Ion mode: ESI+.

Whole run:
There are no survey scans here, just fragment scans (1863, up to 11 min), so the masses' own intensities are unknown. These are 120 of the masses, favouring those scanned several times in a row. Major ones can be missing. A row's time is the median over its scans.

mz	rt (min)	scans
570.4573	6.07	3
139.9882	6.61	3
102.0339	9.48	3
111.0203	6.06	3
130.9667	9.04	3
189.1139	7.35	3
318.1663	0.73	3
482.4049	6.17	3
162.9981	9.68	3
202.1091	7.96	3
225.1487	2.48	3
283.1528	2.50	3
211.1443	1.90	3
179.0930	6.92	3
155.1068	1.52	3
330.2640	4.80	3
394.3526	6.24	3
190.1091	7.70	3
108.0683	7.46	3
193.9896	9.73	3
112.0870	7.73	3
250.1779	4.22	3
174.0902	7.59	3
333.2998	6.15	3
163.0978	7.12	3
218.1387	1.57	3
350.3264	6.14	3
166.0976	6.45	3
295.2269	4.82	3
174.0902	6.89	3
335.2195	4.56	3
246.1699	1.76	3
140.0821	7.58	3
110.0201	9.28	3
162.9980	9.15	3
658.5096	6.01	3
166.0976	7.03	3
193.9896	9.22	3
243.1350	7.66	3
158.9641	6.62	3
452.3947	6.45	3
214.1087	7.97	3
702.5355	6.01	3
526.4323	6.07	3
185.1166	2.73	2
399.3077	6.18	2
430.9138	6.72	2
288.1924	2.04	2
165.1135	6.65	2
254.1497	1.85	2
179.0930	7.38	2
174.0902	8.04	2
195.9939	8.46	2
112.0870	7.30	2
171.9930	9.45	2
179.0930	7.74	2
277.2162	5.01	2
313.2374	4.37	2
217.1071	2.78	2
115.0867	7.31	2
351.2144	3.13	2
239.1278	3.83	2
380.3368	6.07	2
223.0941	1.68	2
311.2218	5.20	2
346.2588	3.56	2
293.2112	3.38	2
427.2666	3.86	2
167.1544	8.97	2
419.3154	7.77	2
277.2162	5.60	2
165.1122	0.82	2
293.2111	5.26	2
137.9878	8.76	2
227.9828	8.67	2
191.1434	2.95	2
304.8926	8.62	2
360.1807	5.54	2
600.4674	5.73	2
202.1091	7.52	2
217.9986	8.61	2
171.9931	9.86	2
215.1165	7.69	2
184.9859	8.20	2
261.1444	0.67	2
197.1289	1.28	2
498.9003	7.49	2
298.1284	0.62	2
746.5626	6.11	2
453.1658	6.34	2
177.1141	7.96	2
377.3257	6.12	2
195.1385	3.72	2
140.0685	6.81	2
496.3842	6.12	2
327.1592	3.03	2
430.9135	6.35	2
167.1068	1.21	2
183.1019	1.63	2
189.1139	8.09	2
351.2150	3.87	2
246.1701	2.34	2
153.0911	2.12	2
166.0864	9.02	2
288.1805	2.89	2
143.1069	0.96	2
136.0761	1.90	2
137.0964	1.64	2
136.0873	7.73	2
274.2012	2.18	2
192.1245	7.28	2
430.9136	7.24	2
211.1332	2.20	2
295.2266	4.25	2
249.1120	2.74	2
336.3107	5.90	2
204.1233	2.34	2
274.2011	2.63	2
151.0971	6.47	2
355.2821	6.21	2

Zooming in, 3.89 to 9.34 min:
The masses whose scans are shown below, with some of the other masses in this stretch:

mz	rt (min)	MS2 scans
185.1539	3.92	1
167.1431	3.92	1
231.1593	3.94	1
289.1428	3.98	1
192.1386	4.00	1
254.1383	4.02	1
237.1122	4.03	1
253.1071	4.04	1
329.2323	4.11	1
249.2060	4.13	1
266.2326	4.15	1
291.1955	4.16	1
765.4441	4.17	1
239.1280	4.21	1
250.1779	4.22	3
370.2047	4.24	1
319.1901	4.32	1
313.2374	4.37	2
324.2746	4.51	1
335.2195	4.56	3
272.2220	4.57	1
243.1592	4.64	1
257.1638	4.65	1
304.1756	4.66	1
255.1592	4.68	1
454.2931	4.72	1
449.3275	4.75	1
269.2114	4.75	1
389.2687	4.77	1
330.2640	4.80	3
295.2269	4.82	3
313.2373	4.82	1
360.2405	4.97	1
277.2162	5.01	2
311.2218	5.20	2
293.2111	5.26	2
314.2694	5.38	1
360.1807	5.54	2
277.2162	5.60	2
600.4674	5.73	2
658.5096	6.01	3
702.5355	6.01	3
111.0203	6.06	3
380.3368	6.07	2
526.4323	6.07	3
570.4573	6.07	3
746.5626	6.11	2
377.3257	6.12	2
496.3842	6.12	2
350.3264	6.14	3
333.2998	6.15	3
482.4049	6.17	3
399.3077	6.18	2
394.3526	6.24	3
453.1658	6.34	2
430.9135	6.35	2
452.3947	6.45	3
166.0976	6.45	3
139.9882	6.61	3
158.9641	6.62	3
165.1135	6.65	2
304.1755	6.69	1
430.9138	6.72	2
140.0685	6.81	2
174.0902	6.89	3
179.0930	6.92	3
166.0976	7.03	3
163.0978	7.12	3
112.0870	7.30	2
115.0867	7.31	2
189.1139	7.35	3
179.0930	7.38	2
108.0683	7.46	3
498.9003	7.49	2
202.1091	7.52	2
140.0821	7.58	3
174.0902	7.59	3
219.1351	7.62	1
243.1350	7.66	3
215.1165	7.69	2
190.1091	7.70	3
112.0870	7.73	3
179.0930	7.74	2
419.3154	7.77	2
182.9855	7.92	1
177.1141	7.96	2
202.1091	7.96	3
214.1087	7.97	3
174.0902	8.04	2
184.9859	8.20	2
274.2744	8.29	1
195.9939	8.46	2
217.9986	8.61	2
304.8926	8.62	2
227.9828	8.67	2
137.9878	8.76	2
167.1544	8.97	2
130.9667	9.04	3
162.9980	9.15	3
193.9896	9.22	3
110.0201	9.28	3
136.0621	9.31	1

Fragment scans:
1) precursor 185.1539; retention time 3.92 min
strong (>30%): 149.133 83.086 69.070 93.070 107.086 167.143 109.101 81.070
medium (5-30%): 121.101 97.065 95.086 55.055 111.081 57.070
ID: Composition C11H21O2+; not identified further.
Peak assignments: 55.055: C4H7+ (loss of C7H14O2); 57.070: C4H9+ (loss of C7H12O2); 69.070: C5H9+ (loss of C6H12O2); 81.070: C6H9+ (loss of C5H12O2); 83.086: C6H11+ (loss of C5H10O2); 93.070: C7H9+; 95.086: C7H11+ (loss of C4H10O2); 97.065: C6H9O+ (loss of C5H12O); 107.086: C8H11+; 109.101: C8H13+ (loss of C3H8O2); 111.081: C7H11O+ (loss of C4H10O); 121.101: C9H13+; 149.133: C11H17+ (loss of 2 H2O); 167.143: C11H19O+ (loss of H2O)

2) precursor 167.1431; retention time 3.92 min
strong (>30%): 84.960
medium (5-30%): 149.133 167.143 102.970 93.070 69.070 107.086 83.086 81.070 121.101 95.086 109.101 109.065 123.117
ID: Composition C11H19O+; not identified further. Much of the strong signal is not assigned to this ion.

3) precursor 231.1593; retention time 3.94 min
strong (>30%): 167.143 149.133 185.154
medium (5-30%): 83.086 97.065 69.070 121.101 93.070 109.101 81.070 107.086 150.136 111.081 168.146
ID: Composition C12H23O4+; not identified further. Likely class: Fatty Acyls.
Peak assignments: 69.070: C5H9+ (loss of C7H14O4); 81.070: C6H9+ (loss of C6H14O4); 83.086: C6H11+ (loss of C6H12O4); 93.070: C7H9+; 97.065: C6H9O+ (loss of C6H14O3); 107.086: C8H11+; 109.101: C8H13+ (loss of C4H10O4); 111.081: C7H11O+ (loss of C5H12O3); 121.101: C9H13+; 149.133: C11H17+; 167.143: C11H19O+ (loss of CH2O2 + H2O); 185.154: C11H21O2+ (loss of CH2O2)

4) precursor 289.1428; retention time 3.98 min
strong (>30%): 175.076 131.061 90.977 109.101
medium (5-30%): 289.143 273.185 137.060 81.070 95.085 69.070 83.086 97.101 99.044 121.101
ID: Composition C17H21O4+; not identified further.
Peak assignments: 69.070: C5H9+; 81.070: C6H9+; 83.086: C6H11+; 95.085: C7H11+ (loss of C10H10O4); 97.101: C7H13+ (loss of C10H8O4); 99.044: C5H7O2+ (loss of C12H14O2); 109.101: C8H13+ (loss of C9H8O4); 121.101: C9H13+ (loss of C8H8O4); 137.060: C8H9O2+ (loss of C9H12O2); 175.076: C11H11O2+ (loss of C6H10O2); 289.143: precursor

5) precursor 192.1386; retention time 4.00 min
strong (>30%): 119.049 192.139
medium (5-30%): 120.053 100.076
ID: C12H17NO, seen as [M+H]+. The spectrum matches DEET, CCN(CC)C(=O)c1cccc(C)c1 (MSI level 2). Belongs to Benzenoids / Benzene and substituted derivatives.
Peak assignments: 100.076: C5H10NO+ from *C(=O)N(CC)CC; 119.049: C8H7O+ from *C(=O)c1cccc(C)c1; 192.139: precursor

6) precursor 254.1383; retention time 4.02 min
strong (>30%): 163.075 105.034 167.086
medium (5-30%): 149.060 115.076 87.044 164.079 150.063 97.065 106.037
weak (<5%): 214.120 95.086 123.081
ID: Ion C13H20NO4+, likely [M+NH4]+ of C13H16O4; structure open. Likely class: Benzene and substituted derivatives.
Peak assignments: 87.044: C4H7O2+ (loss of C9H13NO2); 97.065: C6H9O+ (loss of C7H11NO3); 105.034: C7H5O+ (loss of C6H15NO3); 115.076: C6H11O2+ (loss of C7H9NO2); 149.060: C9H9O2+ (loss of C4H11NO2); 163.075: C10H11O2+ (loss of C3H9NO2)

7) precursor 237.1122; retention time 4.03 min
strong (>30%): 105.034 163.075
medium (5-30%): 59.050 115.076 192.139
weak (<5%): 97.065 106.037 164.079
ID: Elutes with scan 6, and together they fit one molecule, C13H16O4, as [M+NH4]+ there and [M+H]+ here. The ion is then C13H17O4+.
Peak assignments: 59.050: C3H7O+ (loss of C10H10O3); 97.065: C6H9O+ (loss of C7H8O3); 105.034: C7H5O+ (loss of C6H12O3); 115.076: C6H11O2+ (loss of C7H6O2); 163.075: C10H11O2+ (loss of C3H6O2)

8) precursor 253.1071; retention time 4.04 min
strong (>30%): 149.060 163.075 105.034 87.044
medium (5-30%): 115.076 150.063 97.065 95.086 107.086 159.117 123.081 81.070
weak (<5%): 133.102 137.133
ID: Ion C13H17O5+, likely [M+H]+ of C13H16O5; structure open. Likely class: Benzene and substituted derivatives.
Peak assignments: 81.070: C6H9+ (loss of C7H8O5); 87.044: C4H7O2+ (loss of C9H10O3); 95.086: C7H11+ (loss of C6H6O5); 97.065: C6H9O+ (loss of C7H8O4); 105.034: C7H5O+ (loss of C6H12O4); 107.086: C8H11+ (loss of C5H6O5); 115.076: C6H11O2+ (loss of C7H6O3); 123.081: C8H11O+ (loss of C5H6O4); 133.102: C10H13+ (loss of C3H4O5); 137.133: C10H17+ (loss of C3O5); 149.060: C9H9O2+ (loss of C4H8O3); 163.075: C10H11O2+ (loss of C3H6O3)

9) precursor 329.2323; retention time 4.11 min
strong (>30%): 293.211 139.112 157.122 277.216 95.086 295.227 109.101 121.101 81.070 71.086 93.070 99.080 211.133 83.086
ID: Level 3: related to FA 18:3;O, with +H2O2 (+34.0055 Da). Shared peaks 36, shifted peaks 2. Ion C18H33O5+, neutral C18H32O5. Treat the relationship as a lead only.
Peak assignments: 71.086: C5H11+; 81.070: C6H9+; 83.086: C6H11+; 93.070: C7H9+; 95.086: C7H11+; 99.080: C6H11O+; 109.101: C8H13+; 121.101: C9H13+; 157.122: C9H17O2+ (loss of C9H16O3)

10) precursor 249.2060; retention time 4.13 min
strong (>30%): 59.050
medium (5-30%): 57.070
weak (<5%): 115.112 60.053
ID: Ion C13H29O4+, likely [M+H]+ of C13H28O4; structure open. Likely class: Organooxygen compounds.
Peak assignments: 57.070: C4H9+ (loss of C9H20O4); 59.050: C3H7O+ (loss of C10H22O3); 115.112: C7H15O+ (loss of C6H14O3)
Candidates for C13H28O4 [M+H]+, with the chance of each: Tri(propylene glycol) butyl ether, CCCCOCC(C)OCC(C)OCC(C)O 0.11; 2-[2-(2-butoxypropoxy)propoxy]propan-1-ol, CCCCOC(C)COC(C)COC(C)CO 0.04; 3-[3-(3-butoxypropoxy)propoxy]propan-1-ol, CCCCOCCCOCCCOCCCO 0.03; something else 0.82

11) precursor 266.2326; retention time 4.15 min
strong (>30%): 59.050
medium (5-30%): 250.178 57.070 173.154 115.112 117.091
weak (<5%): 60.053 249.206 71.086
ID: Elutes with scan 10, and together they fit one molecule, C13H28O4, as [M+H]+ there and [M+NH4]+ here. That would make the ion C13H32NO4+.
Peak assignments: 57.070: C4H9+; 59.050: C3H7O+; 115.112: C7H15O+; 117.091: C6H13O2+; 173.154: C10H21O2+
Candidates for C13H28O4 [M+NH4]+, with the chance of each: 3-[3-(3-butoxypropoxy)propoxy]propan-1-ol, CCCCOCCCOCCCOCCCO 0.07; Tri(propylene glycol) butyl ether, CCCCOCC(C)OCC(C)OCC(C)O 0.03; something else 0.90

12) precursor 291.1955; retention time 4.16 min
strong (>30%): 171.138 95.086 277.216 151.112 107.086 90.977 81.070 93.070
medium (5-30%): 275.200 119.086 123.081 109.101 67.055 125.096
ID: Composition C18H27O3+; not identified further.
Peak assignments: 67.055: C5H7+; 81.070: C6H9+; 93.070: C7H9+ (loss of C11H18O3); 95.086: C7H11+ (loss of C11H16O3); 107.086: C8H11+ (loss of C10H16O3); 109.101: C8H13+ (loss of C10H14O3); 119.086: C9H11+ (loss of C9H16O3); 123.081: C8H11O+ (loss of C10H16O2); 125.096: C8H13O+ (loss of C10H14O2); 151.112: C10H15O+ (loss of C8H12O2); 171.138: C10H19O2+ (loss of C8H8O)

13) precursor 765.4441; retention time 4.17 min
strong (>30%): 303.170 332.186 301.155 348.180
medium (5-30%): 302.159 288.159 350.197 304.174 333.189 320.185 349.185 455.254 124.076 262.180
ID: Small ions: 124.076 C7H10NO+.

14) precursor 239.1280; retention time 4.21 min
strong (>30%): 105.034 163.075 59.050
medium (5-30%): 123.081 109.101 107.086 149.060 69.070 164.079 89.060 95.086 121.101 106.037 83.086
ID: Ion C13H19O4+, likely [M+H]+ of C13H18O4; structure open. Likely class: Benzene and substituted derivatives.
Peak assignments: 59.050: C3H7O+ (loss of C10H12O3); 69.070: C5H9+ (loss of C8H10O4); 83.086: C6H11+ (loss of C7H8O4); 89.060: C4H9O2+ (loss of C9H10O2); 95.086: C7H11+ (loss of C6H8O4); 105.034: C7H5O+ (loss of C6H14O3); 107.086: C8H11+ (loss of C5H8O4); 109.101: C8H13+ (loss of C5H6O4); 121.101: C9H13+ (loss of C4H6O4); 123.081: C8H11O+ (loss of C5H8O3); 149.060: C9H9O2+ (loss of C4H10O2); 163.075: C10H11O2+ (loss of C3H8O2)
Candidates for C13H18O4 [M+H]+, with the chance of each: 1-(2-hydroxypropoxy)propan-2-yl benzoate, CC(O)COCC(C)OC(=O)c1ccccc1 0.10; something else 0.90

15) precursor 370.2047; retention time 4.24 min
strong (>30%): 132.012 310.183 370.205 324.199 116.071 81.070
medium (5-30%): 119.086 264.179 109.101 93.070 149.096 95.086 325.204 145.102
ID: Ion C19H32NO4S+, likely [M+H]+ of C19H31NO4S; structure open. Likely class: Carboxylic acids and derivatives.
Peak assignments: 81.070: C6H9+; 93.070: C7H9+; 95.086: C7H11+; 109.101: C8H13+; 116.071: C5H10NO2+; 119.086: C9H11+; 132.012: C4H6NO2S+; 145.102: C11H13+; 149.096: C10H13O+; 264.179: C16H26NS+ (loss of C3H6O4); 310.183: C17H28NO2S+ (loss of C2H4O2); 324.199: C18H30NO2S+ (loss of CH2O2); 370.205: precursor

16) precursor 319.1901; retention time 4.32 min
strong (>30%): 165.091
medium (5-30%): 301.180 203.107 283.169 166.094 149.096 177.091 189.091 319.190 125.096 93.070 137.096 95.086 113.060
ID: Composition C19H27O4+; not identified further.
Peak assignments: 93.070: C7H9+; 95.086: C7H11+; 113.060: C6H9O2+; 125.096: C8H13O+ (loss of C11H14O3); 137.096: C9H13O+ (loss of C10H14O3); 149.096: C10H13O+ (loss of C9H14O3); 165.091: C10H13O2+ (loss of C9H14O2); 177.091: C11H13O2+ (loss of C8H14O2); 189.091: C12H13O2+ (loss of C7H14O2); 203.107: C13H15O2+ (loss of C6H12O2); 283.169: C19H23O2+ (loss of 2 H2O); 301.180: C19H25O3+ (loss of H2O); 319.190: precursor

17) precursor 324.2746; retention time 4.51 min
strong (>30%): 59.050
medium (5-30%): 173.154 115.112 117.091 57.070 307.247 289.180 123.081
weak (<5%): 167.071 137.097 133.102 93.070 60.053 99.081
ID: Ion C16H38NO5+, likely [M+NH4]+ of C16H34O5; structure open. Likely class: Organooxygen compounds.
Peak assignments: 57.070: C4H9+; 59.050: C3H7O+; 115.112: C7H15O+; 117.091: C6H13O2+; 123.081: C8H11O+; 173.154: C10H21O2+; 307.247: C16H35O5+ (loss of NH3)

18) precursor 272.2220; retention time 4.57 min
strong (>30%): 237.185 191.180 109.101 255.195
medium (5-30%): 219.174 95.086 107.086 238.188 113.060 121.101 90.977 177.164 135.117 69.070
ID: Ion C15H30NO3+, likely [M+NH4]+ of C15H26O3; structure open.
Peak assignments: 69.070: C5H9+; 95.086: C7H11+ (loss of C8H19NO3); 107.086: C8H11+; 109.101: C8H13+ (loss of C7H17NO3); 113.060: C6H9O2+ (loss of C9H21NO); 121.101: C9H13+; 135.117: C10H15+; 177.164: C13H21+; 191.180: C14H23+; 219.174: C15H23O+ (loss of 2 H2O + NH3); 237.185: C15H25O2+ (loss of H2O + NH3); 255.195: C15H27O3+ (loss of NH3)

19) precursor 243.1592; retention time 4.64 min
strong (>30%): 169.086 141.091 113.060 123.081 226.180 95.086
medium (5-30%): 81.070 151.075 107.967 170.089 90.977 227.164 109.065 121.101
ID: Small ions: 141.091 C8H13O2+, 123.081 C8H11O+, 121.101 C9H13+, 113.060 C6H9O2+, 109.065 C7H9O+, 95.086 C7H11+, 81.070 C6H9+.

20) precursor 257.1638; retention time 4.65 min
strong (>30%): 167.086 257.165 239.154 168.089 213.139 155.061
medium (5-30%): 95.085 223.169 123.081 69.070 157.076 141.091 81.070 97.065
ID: Ion C16H21N2O+, likely [M+H]+ of C16H20N2O; structure open.
Peak assignments: 69.070: C5H9+ (loss of C11H12N2O); 81.070: C6H9+ (loss of C10H12N2O); 95.085: C7H11+ (loss of C9H10N2O); 97.065: C6H9O+ (loss of C10H12N2); 123.081: C8H11O+ (loss of C8H10N2); 155.061: C10H7N2+ (loss of C6H14O); 157.076: C10H9N2+ (loss of C6H12O); 167.086: C13H11+ (loss of C3H10N2O); 213.139: C14H17N2+ (loss of C2H4O); 239.154: C16H19N2+ (loss of H2O); 257.165: precursor

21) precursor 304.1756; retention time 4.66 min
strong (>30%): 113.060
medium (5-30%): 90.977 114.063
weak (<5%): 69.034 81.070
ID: Ion C14H26NO6+, likely [M+NH4]+ of C14H22O6; structure open.
Peak assignments: 113.060: C6H9O2+ (loss of C8H17NO4)
Candidates for C14H22O6 [M+NH4]+, with the chance of each: C=C(C)C(=O)OCCOCCOCCOC(=O)C(=C)C 0.51; C=C(C)C(=O)OC(C)OC(C)OC(C)OC(=O)C(=C)C 0.03; something else 0.46

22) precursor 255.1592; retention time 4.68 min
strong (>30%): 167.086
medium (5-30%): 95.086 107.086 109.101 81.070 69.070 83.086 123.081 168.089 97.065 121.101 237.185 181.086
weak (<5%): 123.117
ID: Ion C14H23O4+, likely [M+H]+ of C14H22O4; structure open.
Peak assignments: 69.070: C5H9+ (loss of C9H14O4); 81.070: C6H9+ (loss of C8H14O4); 83.086: C6H11+ (loss of C8H12O4); 95.086: C7H11+ (loss of C7H12O4); 97.065: C6H9O+ (loss of C8H14O3); 107.086: C8H11+ (loss of C6H12O4); 109.101: C8H13+ (loss of C6H10O4); 121.101: C9H13+ (loss of C5H10O4); 123.081: C8H11O+ (loss of C6H12O3); 123.117: C9H15+ (loss of C5H8O4); 167.086: C13H11+; 181.086: C10H13O3+ (loss of C4H10O)

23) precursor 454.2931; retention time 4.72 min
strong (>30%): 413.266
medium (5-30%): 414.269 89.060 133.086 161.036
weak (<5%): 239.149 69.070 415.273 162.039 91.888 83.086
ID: Tentative composition C26H41NNaO4+. Another ion of the same compound would help confirm this.
Peak assignments: 413.266: C24H38NaO4+ (loss of C2H3N)

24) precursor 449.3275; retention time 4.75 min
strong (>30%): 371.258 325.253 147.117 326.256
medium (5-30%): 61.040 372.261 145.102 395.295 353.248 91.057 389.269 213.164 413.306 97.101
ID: Tentative composition C27H45O5+.
Peak assignments: 97.101: C7H13+; 145.102: C11H13+; 147.117: C11H15+; 213.164: C16H21+; 353.248: C24H33O2+; 371.258: C24H35O3+; 389.269: C24H37O4+ (loss of C3H8O); 395.295: C27H39O2+ (loss of 3 H2O); 413.306: C27H41O3+ (loss of 2 H2O)

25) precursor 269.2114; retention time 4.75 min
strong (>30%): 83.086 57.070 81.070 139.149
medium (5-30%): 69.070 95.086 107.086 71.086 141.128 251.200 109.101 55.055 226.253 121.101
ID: Ion C16H29O3+, likely [M+H]+ of C16H28O3; structure open.
Peak assignments: 55.055: C4H7+; 57.070: C4H9+; 69.070: C5H9+; 71.086: C5H11+ (loss of C11H18O3); 81.070: C6H9+ (loss of C10H20O3); 83.086: C6H11+ (loss of C10H18O3); 95.086: C7H11+ (loss of C9H18O3); 107.086: C8H11+ (loss of C8H18O3); 109.101: C8H13+ (loss of C8H16O3); 121.101: C9H13+ (loss of C7H16O3); 139.149: C10H19+ (loss of C6H10O3); 141.128: C9H17O+ (loss of C7H12O2); 251.200: C16H27O2+ (loss of H2O)
Candidates for C16H28O3 [M+H]+, with the chance of each: (5-methyl-2-propan-2-ylcyclohexyl) 5-oxohexanoate, CC(=O)CCCC(=O)OC1CC(C)CCC1C(C)C 0.05; COC(C)(C)CCCC(C)CC=CC(C)=CC(=O)O 0.04; 6-(5-methyl-2-propan-2-ylcyclohexyl)oxyoxane-2-carbaldehyde, CC1CCC(C(C)C)C(OC2CCCC(C=O)O2)C1 0.04; oxan-2-yl 5-methyl-2-propan-2-ylcyclohexane-1-carboxylate, CC1CCC(C(C)C)C(C(=O)OC2CCCCO2)C1 0.03; something else 0.84

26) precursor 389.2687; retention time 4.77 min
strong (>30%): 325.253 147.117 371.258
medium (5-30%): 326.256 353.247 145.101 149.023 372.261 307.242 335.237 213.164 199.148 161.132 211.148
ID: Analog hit: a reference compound | CC(C=CC(=O)O)C1CCC2C3CCC4CC(O)CCC4(C)C3CC(O)C12C | [M+H-H2O]+ | delta +15.9949 | +O. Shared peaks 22, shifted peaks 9. Ion formula C24H37O4+. The formula is firmer than the structure.
Peak assignments: 145.101: C11H13+; 147.117: C11H15+; 161.132: C12H17+; 199.148: C15H19+ (loss of C9H18O4); 211.148: C16H19+ (loss of C8H18O4); 213.164: C16H21+ (loss of C8H16O4); 325.253: C23H33O+ (loss of CH2O2 + H2O); 335.237: C24H31O+ (loss of 3 H2O); 353.247: C24H33O2+ (loss of 2 H2O); 371.258: C24H35O3+ (loss of H2O)

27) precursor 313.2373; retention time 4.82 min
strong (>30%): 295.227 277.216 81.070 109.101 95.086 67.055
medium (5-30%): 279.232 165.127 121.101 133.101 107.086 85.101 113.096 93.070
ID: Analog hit: FA 18:2;O3 | [M+H-H2O]+ | delta +2.0157 | +H2. (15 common, 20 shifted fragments) That gives C18H33O4+. The formula is firmer than the structure.
Peak assignments: 67.055: C5H7+; 81.070: C6H9+; 85.101: C6H13+; 93.070: C7H9+; 95.086: C7H11+; 107.086: C8H11+; 109.101: C8H13+; 113.096: C7H13O+; 121.101: C9H13+ (loss of C9H20O4); 133.101: C10H13+; 165.127: C11H17O+ (loss of C7H16O3); 277.216: C18H29O2+ (loss of 2 H2O); 295.227: C18H31O3+ (loss of H2O)

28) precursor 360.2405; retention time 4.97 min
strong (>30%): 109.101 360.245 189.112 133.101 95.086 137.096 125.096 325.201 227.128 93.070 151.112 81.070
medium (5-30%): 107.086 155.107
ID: Small ions: 155.107 C9H15O2+, 151.112 C10H15O+, 137.096 C9H13O+, 133.101 C10H13+, 125.096 C8H13O+, 109.101 C8H13+, 107.086 C8H11+, 95.086 C7H11+, 93.070 C7H9+, 81.070 C6H9+.

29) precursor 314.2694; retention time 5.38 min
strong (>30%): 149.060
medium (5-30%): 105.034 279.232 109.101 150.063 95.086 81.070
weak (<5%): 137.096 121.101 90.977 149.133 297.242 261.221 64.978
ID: Ion C18H36NO3+, likely [M+NH4]+ of C18H32O3; structure open.

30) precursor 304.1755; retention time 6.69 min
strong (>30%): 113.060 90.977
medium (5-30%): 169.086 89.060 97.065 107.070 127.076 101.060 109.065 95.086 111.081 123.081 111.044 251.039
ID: Tentative composition C14H26NO6+.
Peak assignments: 89.060: C4H9O2+; 95.086: C7H11+; 97.065: C6H9O+; 101.060: C5H9O2+; 107.070: C4H11O3+ (loss of C10H15NO3); 109.065: C7H9O+ (loss of C7H17NO5); 111.044: C6H7O2+ (loss of C8H19NO4); 111.081: C7H11O+ (loss of C7H15NO5); 113.060: C6H9O2+ (loss of C8H17NO4); 123.081: C8H11O+ (loss of C6H15NO5); 127.076: C7H11O2+ (loss of C7H15NO4); 169.086: C9H13O3+ (loss of C5H13NO3)

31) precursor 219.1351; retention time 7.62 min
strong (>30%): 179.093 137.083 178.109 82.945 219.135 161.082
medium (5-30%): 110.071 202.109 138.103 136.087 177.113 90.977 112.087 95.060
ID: Composition C10H15N6+; not identified further.
Peak assignments: 95.060: C5H7N2+ (loss of C5H8N4); 110.071: C5H8N3+ (loss of C5H7N3); 112.087: C5H10N3+ (loss of C5H5N3); 136.087: C7H10N3+ (loss of C3H5N3); 137.083: C6H9N4+ (loss of C4H6N2); 138.103: C7H12N3+ (loss of C3H3N3); 161.082: C8H9N4+ (loss of C2H6N2); 178.109: C8H12N5+ (loss of C2H3N); 202.109: C10H12N5+ (loss of NH3); 219.135: precursor

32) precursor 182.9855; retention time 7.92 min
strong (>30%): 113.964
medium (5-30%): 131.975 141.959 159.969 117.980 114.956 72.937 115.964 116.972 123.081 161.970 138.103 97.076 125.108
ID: Reads as inorganic or metal-containing ion.

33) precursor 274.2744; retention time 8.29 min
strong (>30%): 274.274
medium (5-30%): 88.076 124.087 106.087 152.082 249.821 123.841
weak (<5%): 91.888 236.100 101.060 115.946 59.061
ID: Composition C16H36NO2+; not identified further.

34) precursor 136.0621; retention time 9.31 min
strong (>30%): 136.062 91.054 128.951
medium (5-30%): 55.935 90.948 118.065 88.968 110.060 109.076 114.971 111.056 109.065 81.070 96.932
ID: Tentative composition C5H6N5+.

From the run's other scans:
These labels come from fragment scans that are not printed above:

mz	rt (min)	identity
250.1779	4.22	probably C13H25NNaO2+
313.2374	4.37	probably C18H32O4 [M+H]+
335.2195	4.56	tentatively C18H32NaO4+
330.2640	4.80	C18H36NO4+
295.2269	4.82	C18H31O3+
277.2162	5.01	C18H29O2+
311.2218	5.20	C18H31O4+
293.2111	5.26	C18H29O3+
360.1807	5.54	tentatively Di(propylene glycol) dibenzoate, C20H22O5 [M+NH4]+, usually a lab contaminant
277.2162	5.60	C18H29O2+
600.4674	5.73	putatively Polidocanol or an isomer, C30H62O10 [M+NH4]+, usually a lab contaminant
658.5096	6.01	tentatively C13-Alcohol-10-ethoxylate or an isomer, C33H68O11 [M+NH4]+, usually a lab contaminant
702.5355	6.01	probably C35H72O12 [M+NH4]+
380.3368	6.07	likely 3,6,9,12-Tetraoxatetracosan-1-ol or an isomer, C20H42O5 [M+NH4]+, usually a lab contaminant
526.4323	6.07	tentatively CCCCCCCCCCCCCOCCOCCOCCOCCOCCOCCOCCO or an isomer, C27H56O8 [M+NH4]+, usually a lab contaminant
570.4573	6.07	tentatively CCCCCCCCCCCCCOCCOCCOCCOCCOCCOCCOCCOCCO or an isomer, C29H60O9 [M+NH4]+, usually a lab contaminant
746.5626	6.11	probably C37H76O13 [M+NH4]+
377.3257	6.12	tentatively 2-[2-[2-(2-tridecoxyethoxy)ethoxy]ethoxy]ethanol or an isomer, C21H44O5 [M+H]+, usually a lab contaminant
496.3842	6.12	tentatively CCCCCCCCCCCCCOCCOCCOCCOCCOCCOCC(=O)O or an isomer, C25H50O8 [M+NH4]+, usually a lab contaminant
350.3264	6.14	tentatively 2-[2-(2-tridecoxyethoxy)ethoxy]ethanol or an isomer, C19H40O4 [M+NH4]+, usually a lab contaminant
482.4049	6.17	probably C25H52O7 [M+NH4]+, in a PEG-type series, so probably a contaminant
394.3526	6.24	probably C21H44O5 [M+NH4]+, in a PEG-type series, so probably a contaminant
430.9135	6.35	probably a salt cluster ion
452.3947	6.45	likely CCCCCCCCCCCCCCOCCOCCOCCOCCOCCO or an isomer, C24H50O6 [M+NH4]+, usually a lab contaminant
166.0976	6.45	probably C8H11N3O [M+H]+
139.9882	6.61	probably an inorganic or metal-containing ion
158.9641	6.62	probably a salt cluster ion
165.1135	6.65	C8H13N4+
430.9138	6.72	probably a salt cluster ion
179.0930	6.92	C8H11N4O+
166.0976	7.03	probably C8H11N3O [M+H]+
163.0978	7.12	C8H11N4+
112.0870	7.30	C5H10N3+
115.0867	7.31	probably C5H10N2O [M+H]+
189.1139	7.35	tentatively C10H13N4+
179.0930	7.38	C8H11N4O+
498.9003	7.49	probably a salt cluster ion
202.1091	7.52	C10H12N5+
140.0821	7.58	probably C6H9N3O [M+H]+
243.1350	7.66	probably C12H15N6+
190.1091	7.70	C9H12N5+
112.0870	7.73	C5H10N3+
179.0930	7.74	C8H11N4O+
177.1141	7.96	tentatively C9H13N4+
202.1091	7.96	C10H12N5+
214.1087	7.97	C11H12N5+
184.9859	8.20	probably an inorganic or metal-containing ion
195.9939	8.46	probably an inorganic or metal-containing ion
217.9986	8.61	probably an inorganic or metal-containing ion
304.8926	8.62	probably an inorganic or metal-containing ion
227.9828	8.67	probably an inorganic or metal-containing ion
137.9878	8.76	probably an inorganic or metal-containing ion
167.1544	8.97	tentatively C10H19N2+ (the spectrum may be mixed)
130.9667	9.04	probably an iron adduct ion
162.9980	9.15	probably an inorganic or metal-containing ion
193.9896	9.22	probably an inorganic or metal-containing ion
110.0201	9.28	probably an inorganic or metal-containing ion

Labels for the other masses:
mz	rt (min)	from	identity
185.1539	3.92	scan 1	C11H21O2+
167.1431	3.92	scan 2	probably C11H19O+ (the spectrum may be mixed)
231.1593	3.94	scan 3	C12H23O4+
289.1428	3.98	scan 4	C17H21O4+
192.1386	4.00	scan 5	putatively DEET, C12H17NO [M+H]+
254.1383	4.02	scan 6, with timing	probably [M+NH4]+ of the molecule that gives 237.1122 (C13H16O4)
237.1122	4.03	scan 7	probably C13H16O4 [M+H]+
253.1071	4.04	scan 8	probably C13H16O5 [M+H]+
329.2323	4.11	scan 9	C18H33O5+
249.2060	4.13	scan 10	probably C13H28O4 [M+H]+
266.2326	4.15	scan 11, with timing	probably [M+NH4]+ of the molecule that gives 249.2060 (C13H28O4)
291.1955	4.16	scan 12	C18H27O3+
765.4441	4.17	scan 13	no label
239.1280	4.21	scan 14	probably C13H18O4 [M+H]+
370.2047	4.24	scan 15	probably C19H31NO4S [M+H]+
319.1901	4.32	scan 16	C19H27O4+
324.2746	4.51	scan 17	probably C16H34O5 [M+NH4]+
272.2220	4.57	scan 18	probably C15H26O3 [M+NH4]+
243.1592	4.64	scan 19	no label
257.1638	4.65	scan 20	probably C16H20N2O [M+H]+
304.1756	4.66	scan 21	probably C14H22O6 [M+NH4]+
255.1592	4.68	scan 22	probably C14H22O4 [M+H]+
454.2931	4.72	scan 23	tentatively C26H41NNaO4+
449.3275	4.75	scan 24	tentatively C27H45O5+
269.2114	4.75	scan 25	probably C16H28O3 [M+H]+
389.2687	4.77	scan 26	C24H37O4+
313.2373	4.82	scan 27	C18H33O4+
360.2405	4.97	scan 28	no label
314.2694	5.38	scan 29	probably C18H32O3 [M+NH4]+
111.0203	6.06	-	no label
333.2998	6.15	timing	probably [M+H]+ of the molecule that gives 350.3264 (tentatively 2-[2-(2-tridecoxyethoxy)ethoxy]ethanol or an isomer), usually a lab contaminant
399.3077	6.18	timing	probably [M+Na]+ of the molecule that gives 377.3257 (C21H44O5), usually a lab contaminant
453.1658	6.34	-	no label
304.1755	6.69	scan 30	tentatively C14H26NO6+
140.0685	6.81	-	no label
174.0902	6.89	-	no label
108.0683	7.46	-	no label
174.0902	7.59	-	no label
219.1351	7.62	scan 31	C10H15N6+
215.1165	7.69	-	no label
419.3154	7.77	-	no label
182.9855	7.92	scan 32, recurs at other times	probably an inorganic or metal-containing ion (perhaps background, or a peak's tail)
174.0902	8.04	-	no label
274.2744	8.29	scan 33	probably C16H36NO2+
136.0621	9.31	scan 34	tentatively C5H6N5+

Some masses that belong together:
- At 4.03 min, 2 masses probably come from one molecule, C13H16O4: 237.1122 [M+H]+ and 254.1383 [M+NH4]+.
- At 4.13 min, 2 masses probably come from one molecule, C13H28O4: 249.2060 [M+H]+ and 266.2326 [M+NH4]+.
- At 6.12 min, 2 masses probably come from one molecule, tentatively 2-[2-[2-(2-tridecoxyethoxy)ethoxy]ethoxy]ethanol or an isomer (C21H44O5), usually a lab contaminant: 377.3257 [M+H]+ and 399.3077 [M+Na]+.
- At 6.14 min, 2 masses probably come from one molecule, tentatively 2-[2-(2-tridecoxyethoxy)ethoxy]ethanol or an isomer (C19H40O4), usually a lab contaminant: 350.3264 [M+NH4]+ and 333.2998 [M+H]+.